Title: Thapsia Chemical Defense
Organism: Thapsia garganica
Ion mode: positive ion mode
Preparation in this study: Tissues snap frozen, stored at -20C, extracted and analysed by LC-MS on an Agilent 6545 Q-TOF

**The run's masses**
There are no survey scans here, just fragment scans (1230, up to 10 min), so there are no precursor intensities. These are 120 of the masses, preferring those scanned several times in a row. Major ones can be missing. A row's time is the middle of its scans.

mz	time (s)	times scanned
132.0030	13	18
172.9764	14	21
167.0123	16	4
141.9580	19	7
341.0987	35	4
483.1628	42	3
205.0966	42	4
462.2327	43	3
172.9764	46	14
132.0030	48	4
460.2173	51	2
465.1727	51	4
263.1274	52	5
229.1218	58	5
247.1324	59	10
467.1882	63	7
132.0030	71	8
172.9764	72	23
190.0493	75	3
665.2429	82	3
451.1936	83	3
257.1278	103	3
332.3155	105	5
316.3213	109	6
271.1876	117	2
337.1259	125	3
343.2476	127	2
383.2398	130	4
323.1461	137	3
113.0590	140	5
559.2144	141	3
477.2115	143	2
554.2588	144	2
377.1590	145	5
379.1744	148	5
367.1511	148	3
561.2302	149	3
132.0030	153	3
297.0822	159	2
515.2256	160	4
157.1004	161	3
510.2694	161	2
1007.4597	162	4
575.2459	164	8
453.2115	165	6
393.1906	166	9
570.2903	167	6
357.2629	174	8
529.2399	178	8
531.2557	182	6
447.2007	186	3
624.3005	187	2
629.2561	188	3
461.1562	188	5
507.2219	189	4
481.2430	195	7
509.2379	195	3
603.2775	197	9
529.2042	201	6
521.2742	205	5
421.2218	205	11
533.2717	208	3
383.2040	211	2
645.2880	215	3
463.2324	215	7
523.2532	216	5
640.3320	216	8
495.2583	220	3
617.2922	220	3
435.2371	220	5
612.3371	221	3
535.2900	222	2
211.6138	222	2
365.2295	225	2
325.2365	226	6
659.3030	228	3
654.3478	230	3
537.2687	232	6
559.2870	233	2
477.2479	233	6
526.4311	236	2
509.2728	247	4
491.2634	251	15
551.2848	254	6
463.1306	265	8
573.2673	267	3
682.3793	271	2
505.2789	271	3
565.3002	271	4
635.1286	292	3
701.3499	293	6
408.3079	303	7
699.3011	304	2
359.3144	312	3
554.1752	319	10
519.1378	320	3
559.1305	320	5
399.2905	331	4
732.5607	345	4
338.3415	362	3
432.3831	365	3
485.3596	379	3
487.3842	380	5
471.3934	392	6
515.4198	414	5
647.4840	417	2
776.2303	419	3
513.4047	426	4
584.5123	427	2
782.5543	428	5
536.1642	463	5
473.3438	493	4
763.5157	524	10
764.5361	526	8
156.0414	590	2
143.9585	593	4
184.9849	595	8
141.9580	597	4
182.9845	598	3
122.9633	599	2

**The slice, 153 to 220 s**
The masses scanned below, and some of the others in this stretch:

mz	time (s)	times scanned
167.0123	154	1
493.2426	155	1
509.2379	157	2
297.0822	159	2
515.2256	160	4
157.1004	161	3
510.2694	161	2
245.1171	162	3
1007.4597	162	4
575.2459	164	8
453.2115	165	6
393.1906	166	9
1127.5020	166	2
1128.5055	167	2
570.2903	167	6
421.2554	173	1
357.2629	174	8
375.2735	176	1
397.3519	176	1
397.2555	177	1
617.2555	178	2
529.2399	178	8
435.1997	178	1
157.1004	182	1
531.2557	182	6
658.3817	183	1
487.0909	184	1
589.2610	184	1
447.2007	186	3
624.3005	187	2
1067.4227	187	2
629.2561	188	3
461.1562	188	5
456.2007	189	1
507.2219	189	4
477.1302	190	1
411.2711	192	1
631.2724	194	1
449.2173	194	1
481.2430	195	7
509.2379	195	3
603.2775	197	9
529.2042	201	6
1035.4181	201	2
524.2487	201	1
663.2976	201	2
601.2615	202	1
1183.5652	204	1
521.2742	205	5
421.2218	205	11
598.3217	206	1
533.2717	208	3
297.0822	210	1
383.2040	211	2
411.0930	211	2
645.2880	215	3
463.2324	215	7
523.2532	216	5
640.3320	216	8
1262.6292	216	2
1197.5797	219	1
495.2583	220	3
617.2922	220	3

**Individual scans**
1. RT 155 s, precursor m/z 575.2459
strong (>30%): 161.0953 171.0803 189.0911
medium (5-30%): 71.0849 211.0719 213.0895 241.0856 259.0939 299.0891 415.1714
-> Ion C28H40NaO11+, likely [M+Na]+ of C28H40O11; structure open. Class: Carboxylic acids and derivatives. This scan alone may not settle the call.
Assigned peaks:
  241.0856 C15H13O3+
  211.0719 C12H12NaO2+
  189.0911 C12H13O2+
  171.0803 C12H11O+
  161.0953 C11H13O+
  71.0849 C5H11+
Candidates for C28H40O11 [M+Na]+, with the chance of each:
  CC=C(C)C(=O)OC1C(C)=C2C(C1OC(=O)CCCCC)C(C)(OC(C)=O)CC(O)C1(O)C2OC(=O)C1(C)O, p=0.41
  something else, p=0.59

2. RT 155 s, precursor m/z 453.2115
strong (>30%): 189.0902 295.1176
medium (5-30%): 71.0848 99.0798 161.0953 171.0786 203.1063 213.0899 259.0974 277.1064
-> Ion C23H33O9+, likely [M+H]+ of C23H32O9; structure open. This scan alone may not settle the call.
Assigned peaks:
  295.1176 C15H19O6+
  277.1064 C15H17O5+
  259.0974 C15H15O4+
  213.0899 C14H13O2+
  203.1063 C13H15O2+
  189.0902 C12H13O2+
  161.0953 C11H13O+
  99.0798 C6H11O+
  71.0848 C5H11+

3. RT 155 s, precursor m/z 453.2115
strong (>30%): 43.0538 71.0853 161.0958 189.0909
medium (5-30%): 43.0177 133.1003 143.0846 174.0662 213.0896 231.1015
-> Ion C23H33O9+, likely [M+H]+ of C23H32O9; structure open.
Assigned peaks:
  231.1015 C14H15O3+
  213.0896 C14H13O2+
  189.0909 C12H13O2+
  174.0662 C11H10O2+•
  161.0958 C11H13O+
  143.0846 C11H11+
  133.1003 C10H13+
  71.0853 C5H11+
  43.0538 C3H7+
  43.0177 C2H3O+

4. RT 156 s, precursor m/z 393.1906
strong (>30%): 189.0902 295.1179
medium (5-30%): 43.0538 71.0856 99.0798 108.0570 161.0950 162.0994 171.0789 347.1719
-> Ion C21H29O7+, likely [M+H]+ of C21H28O7; structure open. This scan alone may not settle the call.
Assigned peaks:
  295.1179 C15H19O6+ (loss of C6H10O)
  189.0902 C12H13O2+
  171.0789 C12H11O+
  161.0950 C11H13O+
  99.0798 C6H11O+
  71.0856 C5H11+
  43.0538 C3H7+

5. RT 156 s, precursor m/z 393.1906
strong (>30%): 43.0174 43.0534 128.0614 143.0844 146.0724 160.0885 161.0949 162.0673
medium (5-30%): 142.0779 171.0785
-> Tentative composition C21H29O7+.
Assigned peaks:
  162.0673 C10H10O2+•
  161.0949 C11H13O+
  160.0885 C11H12O+•
  146.0724 C10H10O+•
  143.0844 C11H11+
  142.0779 C11H10+•
  128.0614 C10H8+•
  43.0534 C3H7+
  43.0174 C2H3O+

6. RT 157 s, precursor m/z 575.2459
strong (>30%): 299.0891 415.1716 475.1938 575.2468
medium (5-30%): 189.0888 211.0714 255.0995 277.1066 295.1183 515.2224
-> Ion C28H40NaO11+, likely [M+Na]+ of C28H40O11; structure open. Class: Carboxylic acids and derivatives.
Assigned peaks:
  575.2468 precursor
  515.2224 C26H36NaO9+ (loss of C2H4O2)
  295.1183 C15H19O6+
  277.1066 C15H17O5+
  211.0714 C12H12NaO2+
  189.0888 C10H14NaO2+
Candidates for C28H40O11 [M+Na]+, with the chance of each:
  CC=C(C)C(=O)OC1C(C)=C2C(C1OC(=O)CCCCC)C(C)(OC(C)=O)CC(O)C1(O)C2OC(=O)C1(C)O, p=0.46
  something else, p=0.54

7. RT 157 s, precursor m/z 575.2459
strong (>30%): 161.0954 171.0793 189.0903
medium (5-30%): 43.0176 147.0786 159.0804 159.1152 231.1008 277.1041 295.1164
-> Ion C28H40NaO11+, likely [M+Na]+ of C28H40O11; structure open. This ion alone may not settle the call.
Assigned peaks:
  277.1041 C13H18NaO5+
  231.1008 C14H15O3+
  189.0903 C12H13O2+
  171.0793 C12H11O+
  161.0954 C11H13O+
  159.0804 C11H11O+
  147.0786 C8H12NaO+
  43.0176 C2H3O+

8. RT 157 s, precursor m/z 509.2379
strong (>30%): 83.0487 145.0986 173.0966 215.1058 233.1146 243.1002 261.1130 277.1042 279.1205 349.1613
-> Ion C26H37O10+, likely [M+H]+ of C26H36O10; structure open.
Assigned peaks:
  349.1613 C19H25O6+
  279.1205 C15H19O5+
  277.1042 C15H17O5+
  261.1130 C15H17O4+
  243.1002 C15H15O3+
  215.1058 C14H15O2+
  173.0966 C12H13O+
  83.0487 C5H7O+

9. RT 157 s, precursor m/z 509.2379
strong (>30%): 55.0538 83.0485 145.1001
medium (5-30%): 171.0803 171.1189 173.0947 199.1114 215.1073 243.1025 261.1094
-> [M+H]+ of C26H36O10; best candidate, uncertain: Nortrilobolide, CC=C(C)C(=O)OC1CC2C(=C1C)C1OC(=O)C(C)(O)C1(O)C(OC(=O)CCC)CC2(C)OC(C)=O.
Assigned peaks:
  261.1094 C15H17O4+
  243.1025 C15H15O3+
  215.1073 C14H15O2+
  199.1114 C14H15O+
  173.0947 C12H13O+
  171.0803 C12H11O+
  145.1001 C11H13+
  83.0485 C5H7O+
  55.0538 C4H7+
Candidates for C26H36O10 [M+H]+, with the chance of each:
  Nortrilobolide, CC=C(C)C(=O)OC1CC2C(=C1C)C1OC(=O)C(C)(O)C1(O)C(OC(=O)CCC)CC2(C)OC(C)=O, p=0.53
  something else, p=0.47

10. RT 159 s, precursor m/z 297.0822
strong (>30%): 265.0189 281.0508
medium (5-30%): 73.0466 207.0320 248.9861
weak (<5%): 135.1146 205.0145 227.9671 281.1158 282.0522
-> Reads as siloxane background ion.

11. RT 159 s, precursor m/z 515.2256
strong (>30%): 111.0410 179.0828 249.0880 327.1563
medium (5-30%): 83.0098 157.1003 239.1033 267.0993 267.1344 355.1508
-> Ion C26H36NaO9+, likely [M+Na]+ of C26H36O9; structure open. This ion alone may not settle the call.
Assigned peaks:
  267.1344 C16H20NaO2+
  249.0880 C15H14NaO2+
  239.1033 C14H16NaO2+
  157.1003 C12H13+
  111.0410 C4H8NaO2+
  83.0098 C2H4NaO2+

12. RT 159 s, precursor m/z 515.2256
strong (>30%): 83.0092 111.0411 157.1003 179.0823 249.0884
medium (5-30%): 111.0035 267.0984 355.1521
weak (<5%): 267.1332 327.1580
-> Ion C26H36NaO9+, likely [M+Na]+ of C26H36O9; structure open. This ion alone may not settle the call.
Assigned peaks:
  267.0984 C15H16NaO3+
  157.1003 C12H13+
  111.0411 C4H8NaO2+
  83.0092 C2H4NaO2+

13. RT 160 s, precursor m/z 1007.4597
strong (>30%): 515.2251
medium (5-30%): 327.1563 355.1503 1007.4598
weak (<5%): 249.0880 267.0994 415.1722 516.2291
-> Appears at about the same time as scan 11, and together they fit one molecule, C26H36O9, as [M+Na]+ there and [2M+Na]+ here. So this ion is probably C52H72NaO18+.

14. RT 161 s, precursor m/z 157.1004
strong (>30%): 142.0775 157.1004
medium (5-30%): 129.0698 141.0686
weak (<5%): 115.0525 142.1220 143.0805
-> Composition C12H13+; not identified further.
Assigned peaks:
  157.1004 precursor
  142.0775 C11H10+•
  141.0686 C11H9+ (loss of CH4)
  129.0698 C10H9+ (loss of C2H4)

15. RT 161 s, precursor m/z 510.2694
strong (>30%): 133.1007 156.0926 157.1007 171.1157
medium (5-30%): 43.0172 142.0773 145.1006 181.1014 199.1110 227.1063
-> Comes out with scan 11, and together they fit one molecule, C26H36O9, as [M+Na]+ there and [M+NH4]+ here. That would make the ion C26H40NO9+.
Assigned peaks:
  227.1063 C15H15O2+
  199.1110 C14H15O+
  181.1014 C14H13+
  171.1157 C13H15+
  157.1007 C12H13+
  156.0926 C12H12+•
  145.1006 C11H13+
  142.0773 C11H10+•
  133.1007 C10H13+
  43.0172 C2H3O+

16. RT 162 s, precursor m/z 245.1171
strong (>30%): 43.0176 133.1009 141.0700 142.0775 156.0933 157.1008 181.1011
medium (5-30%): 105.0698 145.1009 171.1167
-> Composition C15H17O3+; not identified further.
Assigned peaks:
  181.1011 C14H13+ (loss of CH2O2 + H2O)
  171.1167 C13H15+ (loss of C2H2O3)
  157.1008 C12H13+ (loss of C3H4O3)
  156.0933 C12H12+•
  145.1009 C11H13+
  142.0775 C11H10+•
  141.0700 C11H9+
  133.1009 C10H13+
  105.0698 C8H9+
  43.0176 C2H3O+

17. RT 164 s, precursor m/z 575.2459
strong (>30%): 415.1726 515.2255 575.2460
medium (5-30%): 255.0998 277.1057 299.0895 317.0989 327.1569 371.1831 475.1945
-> Ion C28H40NaO11+, likely [M+Na]+ of C28H40O11; structure open. Class: Carboxylic acids and derivatives.
Candidates for C28H40O11 [M+Na]+, with the chance of each:
  CC=C(C)C(=O)OC1C(C)=C2C(C1OC(=O)CCCCC)C(C)(OC(C)=O)CC(O)C1(O)C2OC(=O)C1(C)O, p=0.38
  something else, p=0.62

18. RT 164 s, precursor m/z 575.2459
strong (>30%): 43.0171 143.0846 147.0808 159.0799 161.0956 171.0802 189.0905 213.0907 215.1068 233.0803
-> Ion C28H40NaO11+, likely [M+Na]+ of C28H40O11; structure open. This ion alone may not settle the call.
Assigned peaks:
  233.0803 C13H13O4+
  215.1068 C14H15O2+
  213.0907 C14H13O2+
  189.0905 C12H13O2+
  171.0802 C12H11O+
  161.0956 C11H13O+
  159.0799 C11H11O+
  147.0808 C10H11O+
  143.0846 C11H11+
  43.0171 C2H3O+

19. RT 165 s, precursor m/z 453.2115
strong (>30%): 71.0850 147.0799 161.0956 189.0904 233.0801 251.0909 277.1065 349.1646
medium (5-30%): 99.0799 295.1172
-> Ion C23H33O9+, likely [M+H]+ of C23H32O9; structure open.
Assigned peaks:
  349.1646 C19H25O6+
  295.1172 C15H19O6+
  277.1065 C15H17O5+
  251.0909 C13H15O5+
  233.0801 C13H13O4+
  189.0904 C12H13O2+
  161.0956 C11H13O+
  147.0799 C10H11O+
  99.0799 C6H11O+
  71.0850 C5H11+

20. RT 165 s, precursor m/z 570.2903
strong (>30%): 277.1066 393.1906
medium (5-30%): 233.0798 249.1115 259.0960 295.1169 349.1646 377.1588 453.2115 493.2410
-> Elutes with scan 1, and the two masses fit one molecule, C28H40O11, as [M+Na]+ there and [M+NH4]+ here. So this ion is probably C28H44NO11+.
Assigned peaks:
  493.2410 C26H37O9+ (loss of C2H7NO2)
  453.2115 C23H33O9+
  393.1906 C21H29O7+
  377.1588 C20H25O7+
  349.1646 C19H25O6+
  295.1169 C15H19O6+
  277.1066 C15H17O5+
  259.0960 C15H15O4+
  249.1115 C14H17O4+
  233.0798 C13H13O4+
Candidates for C28H40O11 [M+NH4]+, with the chance of each:
  CC=C(C)C(=O)OC1C(C)=C2C(C1OC(=O)CCCCC)C(C)(OC(C)=O)CC(O)C1(O)C2OC(=O)C1(C)O, p=0.48
  something else, p=0.52

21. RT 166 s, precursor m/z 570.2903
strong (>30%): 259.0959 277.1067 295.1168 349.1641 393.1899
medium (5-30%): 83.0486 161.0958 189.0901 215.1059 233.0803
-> Appears at about the same time as scan 1, and together they fit one molecule, C28H40O11, as [M+Na]+ there and [M+NH4]+ here. That would make the ion C28H44NO11+.
Assigned peaks:
  393.1899 C21H29O7+
  349.1641 C19H25O6+
  295.1168 C15H19O6+
  277.1067 C15H17O5+
  259.0959 C15H15O4+
  233.0803 C13H13O4+
  215.1059 C14H15O2+
  189.0901 C12H13O2+
  161.0958 C11H13O+
  83.0486 C5H7O+
Candidates for C28H40O11 [M+NH4]+, with the chance of each:
  CC=C(C)C(=O)OC1C(C)=C2C(C1OC(=O)CCCCC)C(C)(OC(C)=O)CC(O)C1(O)C2OC(=O)C1(C)O, p=0.18
  something else, p=0.82

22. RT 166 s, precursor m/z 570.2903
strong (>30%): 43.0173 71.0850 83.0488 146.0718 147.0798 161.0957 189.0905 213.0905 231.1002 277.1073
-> Elutes with scan 1, and together they fit one molecule, C28H40O11, as [M+Na]+ there and [M+NH4]+ here. That would make the ion C28H44NO11+.
Assigned peaks:
  277.1073 C15H17O5+
  231.1002 C14H15O3+
  213.0905 C14H13O2+
  189.0905 C12H13O2+
  161.0957 C11H13O+
  147.0798 C10H11O+
  146.0718 C10H10O+•
  83.0488 C5H7O+
  71.0850 C5H11+
  43.0173 C2H3O+
Candidates for C28H40O11 [M+NH4]+, with the chance of each:
  CC=C(C)C(=O)OC1C(C)=C2C(C1OC(=O)CCCCC)C(C)(OC(C)=O)CC(O)C1(O)C2OC(=O)C1(C)O, p=0.22
  something else, p=0.78

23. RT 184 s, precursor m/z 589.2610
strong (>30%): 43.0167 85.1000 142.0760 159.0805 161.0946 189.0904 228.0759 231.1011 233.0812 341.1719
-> By mass alone: 85.1000 C6H13+, 43.0167 C2H3O+. Tentative formulas, best first: C29H42NaO11+, score 0.15. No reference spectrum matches.

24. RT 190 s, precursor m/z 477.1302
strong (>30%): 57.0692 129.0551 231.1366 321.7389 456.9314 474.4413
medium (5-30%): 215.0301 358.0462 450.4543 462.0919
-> By mass alone: 129.0551 C6H9O3+, 57.0692 C4H9+. Formula: undetermined. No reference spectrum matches.

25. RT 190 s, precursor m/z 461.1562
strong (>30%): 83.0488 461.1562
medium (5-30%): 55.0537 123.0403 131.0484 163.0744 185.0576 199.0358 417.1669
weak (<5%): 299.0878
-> Ion C25H26NaO7+, likely [M+Na]+ of C25H26O7; structure open.
Assigned peaks:
  461.1562 precursor
  417.1669 C24H26NaO5+ (loss of CO2)
  199.0358 C10H8NaO3+
  185.0576 C10H10NaO2+
  163.0744 C10H11O2+
  131.0484 C9H7O+
  123.0403 C5H8NaO2+
  83.0488 C5H7O+
  55.0537 C4H7+

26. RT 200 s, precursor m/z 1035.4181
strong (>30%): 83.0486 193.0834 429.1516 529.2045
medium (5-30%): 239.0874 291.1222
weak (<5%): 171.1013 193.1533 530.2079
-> Composition C52H68NaO20+; not identified further. Class: Benzodioxoles.
Assigned peaks:
  291.1222 C16H19O5+
  239.0874 C10H16NaO5+
  193.0834 C9H14NaO3+
  83.0486 C5H7O+

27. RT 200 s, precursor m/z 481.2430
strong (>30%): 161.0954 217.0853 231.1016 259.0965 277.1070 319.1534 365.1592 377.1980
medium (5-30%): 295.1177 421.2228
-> Tentative composition C25H37O9+.
Assigned peaks:
  421.2228 C23H33O7+ (loss of C2H4O2)
  365.1592 C19H25O7+
  319.1534 C18H23O5+
  295.1177 C15H19O6+
  277.1070 C15H17O5+
  259.0965 C15H15O4+
  231.1016 C14H15O3+
  217.0853 C13H13O3+
  161.0954 C11H13O+

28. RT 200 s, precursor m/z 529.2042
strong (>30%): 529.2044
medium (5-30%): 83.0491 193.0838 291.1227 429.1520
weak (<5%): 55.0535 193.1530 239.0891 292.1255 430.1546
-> Likely Neohelmanthicin A, CC=C(C)C(=O)OC(c1cc(OC)c2c(c1)OCO2)C(C)OC(=O)C(C)(O)C(C)OC(=O)C(C)=CC (C26H34O10, [M+Na]+). Class: Benzodioxoles.
Assigned peaks:
  529.2044 precursor
  291.1227 C16H19O5+ from *C(C)C(OC(=O)C(C)=CC)c1cc(OC)c2c(c1)OCO2
  193.0838 C9H14NaO3+
  83.0491 C5H7O+ from *C(=O)C(C)=CC
Candidates for C26H34O10 [M+Na]+, with the chance of each:
  Neohelmanthicin A, CC=C(C)C(=O)OC(c1cc(OC)c2c(c1)OCO2)C(C)OC(=O)C(C)(O)C(C)OC(=O)C(C)=CC, p=0.73
  CC=C(C)C(=O)OC(c1cc(OC)c2c(c1)OCO2)C(C)OC(=O)C(C)(OC(=O)C(C)=CC)C(C)O, p=0.03
  something else, p=0.24

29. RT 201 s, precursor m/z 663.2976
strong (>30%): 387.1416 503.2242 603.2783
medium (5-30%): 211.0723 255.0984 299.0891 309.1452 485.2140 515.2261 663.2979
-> Ion C32H48NaO13+, likely [M+Na]+ of C32H48O13; structure open. Class: Carboxylic acids and derivatives.
Assigned peaks:
  663.2979 precursor
  515.2261 C26H36NaO9+
  485.2140 C25H34NaO8+
  309.1452 C18H22NaO3+
  255.0984 C14H16NaO3+
  211.0723 C12H12NaO2+

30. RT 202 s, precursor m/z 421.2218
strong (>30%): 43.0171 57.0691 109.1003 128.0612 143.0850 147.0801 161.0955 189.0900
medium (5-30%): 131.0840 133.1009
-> Composition C23H33O7+; not identified further. Possibly formed in the source.
Assigned peaks:
  189.0900 C12H13O2+
  161.0955 C11H13O+
  147.0801 C10H11O+
  143.0850 C11H11+
  133.1009 C10H13+
  131.0840 C10H11+
  128.0612 C10H8+•
  109.1003 C8H13+
  57.0691 C4H9+
  43.0171 C2H3O+

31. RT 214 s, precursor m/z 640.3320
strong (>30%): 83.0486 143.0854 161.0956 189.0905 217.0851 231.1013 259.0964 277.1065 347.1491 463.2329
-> Ion C32H50NO12+, likely [M+NH4]+ of C32H46O12; structure open. Class: Carboxylic acids and derivatives.
Assigned peaks:
  463.2329 C25H35O8+
  347.1491 C19H23O6+
  277.1065 C15H17O5+
  259.0964 C15H15O4+
  231.1013 C14H15O3+
  217.0851 C13H13O3+
  189.0905 C12H13O2+
  161.0956 C11H13O+
  143.0854 C11H11+
  83.0486 C5H7O+
Candidates for C32H46O12 [M+NH4]+, with the chance of each:
  thapsigargicin, CC=C(C)C(=O)OC1C(C)=C2C(C1OC(=O)CCCCC)C(C)(OC(C)=O)CC(OC(=O)CCC)C1(O)C2OC(=O)C1(C)O, p=0.43
  CC=C(C)C(=O)OC1C(C)=C2C(C1OC(=O)CCCC)C(C)(OC(C)=O)CC(OC(=O)C(C)CC)C1(O)C2OC(=O)C1(C)O, p=0.07
  something else, p=0.50

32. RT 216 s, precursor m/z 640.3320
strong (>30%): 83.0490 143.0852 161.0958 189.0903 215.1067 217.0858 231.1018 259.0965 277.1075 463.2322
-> Ion C32H50NO12+, likely [M+NH4]+ of C32H46O12; structure open. Class: Carboxylic acids and derivatives.
Assigned peaks:
  463.2322 C25H35O8+
  277.1075 C15H17O5+
  259.0965 C15H15O4+
  231.1018 C14H15O3+
  217.0858 C13H13O3+
  215.1067 C14H15O2+
  189.0903 C12H13O2+
  161.0958 C11H13O+
  143.0852 C11H11+
  83.0490 C5H7O+
Candidates for C32H46O12 [M+NH4]+, with the chance of each:
  thapsigargicin, CC=C(C)C(=O)OC1C(C)=C2C(C1OC(=O)CCCCC)C(C)(OC(C)=O)CC(OC(=O)CCC)C1(O)C2OC(=O)C1(C)O, p=0.43
  CC=C(C)C(=O)OC1C(C)=C2C(C1OC(=O)CCCC)C(C)(OC(C)=O)CC(OC(=O)C(C)CC)C1(O)C2OC(=O)C1(C)O, p=0.07
  something else, p=0.50

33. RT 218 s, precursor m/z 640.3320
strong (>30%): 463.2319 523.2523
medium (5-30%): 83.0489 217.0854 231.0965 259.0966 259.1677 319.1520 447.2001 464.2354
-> Ion C32H50NO12+, likely [M+NH4]+ of C32H46O12; structure open.
Assigned peaks:
  523.2523 C27H39O10+
  463.2319 C25H35O8+
  447.2001 C24H31O8+
  319.1520 C18H23O5+
  259.1677 C17H23O2+
  259.0966 C15H15O4+
  217.0854 C13H13O3+
  83.0489 C5H7O+
Candidates for C32H46O12 [M+NH4]+, with the chance of each:
  thapsigargicin, CC=C(C)C(=O)OC1C(C)=C2C(C1OC(=O)CCCCC)C(C)(OC(C)=O)CC(OC(=O)CCC)C1(O)C2OC(=O)C1(C)O, p=0.49
  something else, p=0.51

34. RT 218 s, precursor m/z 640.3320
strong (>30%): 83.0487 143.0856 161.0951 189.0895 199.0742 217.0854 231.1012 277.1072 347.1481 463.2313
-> Ion C32H50NO12+, likely [M+NH4]+ of C32H46O12; structure open. Class: Carboxylic acids and derivatives.
Assigned peaks:
  463.2313 C25H35O8+
  347.1481 C19H23O6+
  277.1072 C15H17O5+
  231.1012 C14H15O3+
  217.0854 C13H13O3+
  199.0742 C13H11O2+
  189.0895 C12H13O2+
  161.0951 C11H13O+
  143.0856 C11H11+
  83.0487 C5H7O+
Candidates for C32H46O12 [M+NH4]+, with the chance of each:
  thapsigargicin, CC=C(C)C(=O)OC1C(C)=C2C(C1OC(=O)CCCCC)C(C)(OC(C)=O)CC(OC(=O)CCC)C1(O)C2OC(=O)C1(C)O, p=0.43
  CC=C(C)C(=O)OC1C(C)=C2C(C1OC(=O)CCCC)C(C)(OC(C)=O)CC(OC(=O)C(C)CC)C1(O)C2OC(=O)C1(C)O, p=0.07
  something else, p=0.50

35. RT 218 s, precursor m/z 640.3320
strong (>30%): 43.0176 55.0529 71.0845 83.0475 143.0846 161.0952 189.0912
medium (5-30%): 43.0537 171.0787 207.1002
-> [M+NH4]+ of C32H46O12; a weak lead is thapsigargicin, CC=C(C)C(=O)OC1C(C)=C2C(C1OC(=O)CCCCC)C(C)(OC(C)=O)CC(OC(=O)CCC)C1(O)C2OC(=O)C1(C)O or something close to it.
Assigned peaks:
  207.1002 C12H15O3+
  189.0912 C12H13O2+
  171.0787 C12H11O+
  161.0952 C11H13O+
  143.0846 C11H11+
  71.0845 C5H11+
  55.0529 C4H7+
  43.0537 C3H7+
  43.0176 C2H3O+
Candidates for C32H46O12 [M+NH4]+, with the chance of each:
  thapsigargicin, CC=C(C)C(=O)OC1C(C)=C2C(C1OC(=O)CCCCC)C(C)(OC(C)=O)CC(OC(=O)CCC)C1(O)C2OC(=O)C1(C)O, p=0.38
  CC=C(C)C(=O)OC1C(C)=C2C(C1OC(=O)CCCC)C(C)(OC(C)=O)CC(OC(=O)C(C)CC)C1(O)C2OC(=O)C1(C)O, p=0.07
  something else, p=0.55

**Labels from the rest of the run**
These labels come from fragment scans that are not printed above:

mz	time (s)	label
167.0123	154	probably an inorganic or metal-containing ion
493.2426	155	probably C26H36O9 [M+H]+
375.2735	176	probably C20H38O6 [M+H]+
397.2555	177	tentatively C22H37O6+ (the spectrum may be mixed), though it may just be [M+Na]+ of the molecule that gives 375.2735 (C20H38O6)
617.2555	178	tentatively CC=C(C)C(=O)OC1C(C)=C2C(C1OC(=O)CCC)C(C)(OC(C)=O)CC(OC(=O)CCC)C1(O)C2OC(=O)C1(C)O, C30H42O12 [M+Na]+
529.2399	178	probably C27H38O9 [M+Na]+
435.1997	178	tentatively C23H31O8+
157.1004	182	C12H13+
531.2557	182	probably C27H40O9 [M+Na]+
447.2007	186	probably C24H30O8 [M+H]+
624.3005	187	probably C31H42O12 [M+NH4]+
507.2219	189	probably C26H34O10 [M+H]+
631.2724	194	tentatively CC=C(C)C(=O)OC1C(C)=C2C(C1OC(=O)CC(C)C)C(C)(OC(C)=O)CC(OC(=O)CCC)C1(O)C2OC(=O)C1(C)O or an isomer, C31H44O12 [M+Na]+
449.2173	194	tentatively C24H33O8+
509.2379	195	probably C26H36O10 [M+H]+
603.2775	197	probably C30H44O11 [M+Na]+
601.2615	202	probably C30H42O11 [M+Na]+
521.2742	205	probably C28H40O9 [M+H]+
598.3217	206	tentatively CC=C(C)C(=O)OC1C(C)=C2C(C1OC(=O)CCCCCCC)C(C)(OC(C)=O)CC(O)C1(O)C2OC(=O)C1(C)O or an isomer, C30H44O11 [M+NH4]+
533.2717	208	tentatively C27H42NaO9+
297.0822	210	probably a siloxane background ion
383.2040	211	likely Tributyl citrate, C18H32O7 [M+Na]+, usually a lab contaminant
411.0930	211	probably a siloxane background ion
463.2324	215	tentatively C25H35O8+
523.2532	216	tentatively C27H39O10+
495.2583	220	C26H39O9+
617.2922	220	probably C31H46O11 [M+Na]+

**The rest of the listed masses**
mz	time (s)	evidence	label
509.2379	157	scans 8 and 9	tentatively Nortrilobolide, C26H36O10 [M+H]+
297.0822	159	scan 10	probably a siloxane background ion
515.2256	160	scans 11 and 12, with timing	probably [M+Na]+ of the molecule that gives 510.2694 (C26H36O9)
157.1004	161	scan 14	C12H13+
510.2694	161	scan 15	probably C26H36O9 [M+NH4]+
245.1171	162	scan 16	C15H17O3+
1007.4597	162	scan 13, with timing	probably [2M+Na]+ of the molecule that gives 510.2694 (C26H36O9)
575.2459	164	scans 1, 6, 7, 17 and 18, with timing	probably [M+Na]+ of the molecule that gives 570.2903 (C28H40O11)
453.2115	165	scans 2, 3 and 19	probably C23H32O9 [M+H]+
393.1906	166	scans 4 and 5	probably C21H28O7 [M+H]+
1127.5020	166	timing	probably [2M+Na]+ of the molecule that gives 570.2903 (C28H40O11)
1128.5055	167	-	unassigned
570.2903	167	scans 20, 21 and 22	probably C28H40O11 [M+NH4]+
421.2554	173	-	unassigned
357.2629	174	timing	probably [M+H-H2O]+ of the molecule that gives 375.2735 (C20H38O6)
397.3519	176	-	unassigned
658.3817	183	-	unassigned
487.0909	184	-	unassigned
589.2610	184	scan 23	unassigned
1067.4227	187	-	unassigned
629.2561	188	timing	probably [M+Na]+ of the molecule that gives 624.3005 (C31H42O12)
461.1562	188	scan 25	probably C25H26O7 [M+Na]+
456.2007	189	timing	probably [M+NH4]+ of the molecule that gives 461.1562 (C25H26O7)
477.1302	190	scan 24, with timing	probably [M+K]+ of the molecule that gives 461.1562 (C25H26O7)
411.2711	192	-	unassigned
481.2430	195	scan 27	tentatively C25H37O9+
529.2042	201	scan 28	likely Neohelmanthicin A, C26H34O10 [M+Na]+
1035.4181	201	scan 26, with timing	probably [2M+Na]+ of the molecule that gives 529.2042 (likely Neohelmanthicin A)
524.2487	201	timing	probably [M+NH4]+ of the molecule that gives 529.2042 (likely Neohelmanthicin A)
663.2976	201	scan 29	probably C32H48O13 [M+Na]+
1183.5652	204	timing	probably [2M+Na]+ of the molecule that gives 598.3217 (C30H44O11)
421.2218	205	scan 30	C23H33O7+
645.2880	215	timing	probably [M+Na]+ of the molecule that gives 640.3320 (tentatively thapsigargicin or an isomer)
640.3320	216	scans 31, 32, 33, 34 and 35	tentatively thapsigargicin or an isomer, C32H46O12 [M+NH4]+
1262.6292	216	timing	probably [2M+NH4]+ of the molecule that gives 640.3320 (tentatively thapsigargicin or an isomer)
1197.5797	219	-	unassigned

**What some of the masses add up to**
- At 161 s, 3 masses probably come from one molecule, C26H36O9: 510.2694 [M+NH4]+, 515.2256 [M+Na]+ and 1007.4597 [2M+Na]+.
- At 167 s, 3 masses probably come from one molecule, C28H40O11: 570.2903 [M+NH4]+, 575.2459 [M+Na]+ and 1127.5020 [2M+Na]+.
- At 176 s, 2 masses probably come from one molecule, C20H38O6: 375.2735 [M+H]+ and 357.2629 [M+H-H2O]+.
- At 187 s, 2 masses probably come from one molecule, C31H42O12: 624.3005 [M+NH4]+ and 629.2561 [M+Na]+.
- At 188 s, 3 masses probably come from one molecule, C25H26O7: 461.1562 [M+Na]+, 456.2007 [M+NH4]+ and 477.1302 [M+K]+.
- At 201 s, 3 masses probably come from one molecule, likely Neohelmanthicin A (C26H34O10): 529.2042 [M+Na]+, 524.2487 [M+NH4]+ and 1035.4181 [2M+Na]+.
- At 206 s, 2 masses probably come from one molecule, tentatively CC=C(C)C(=O)OC1C(C)=C2C(C1OC(=O)CCCCCCC)C(C)(OC(C)=O)CC(O)C1(O)C2OC(=O)C1(C)O or an isomer (C30H44O11): 598.3217 [M+NH4]+ and 1183.5652 [2M+Na]+.
- At 216 s, 3 masses probably come from one molecule, tentatively thapsigargicin or an isomer (C32H46O12): 640.3320 [M+NH4]+, 645.2880 [M+Na]+ and 1262.6292 [2M+NH4]+.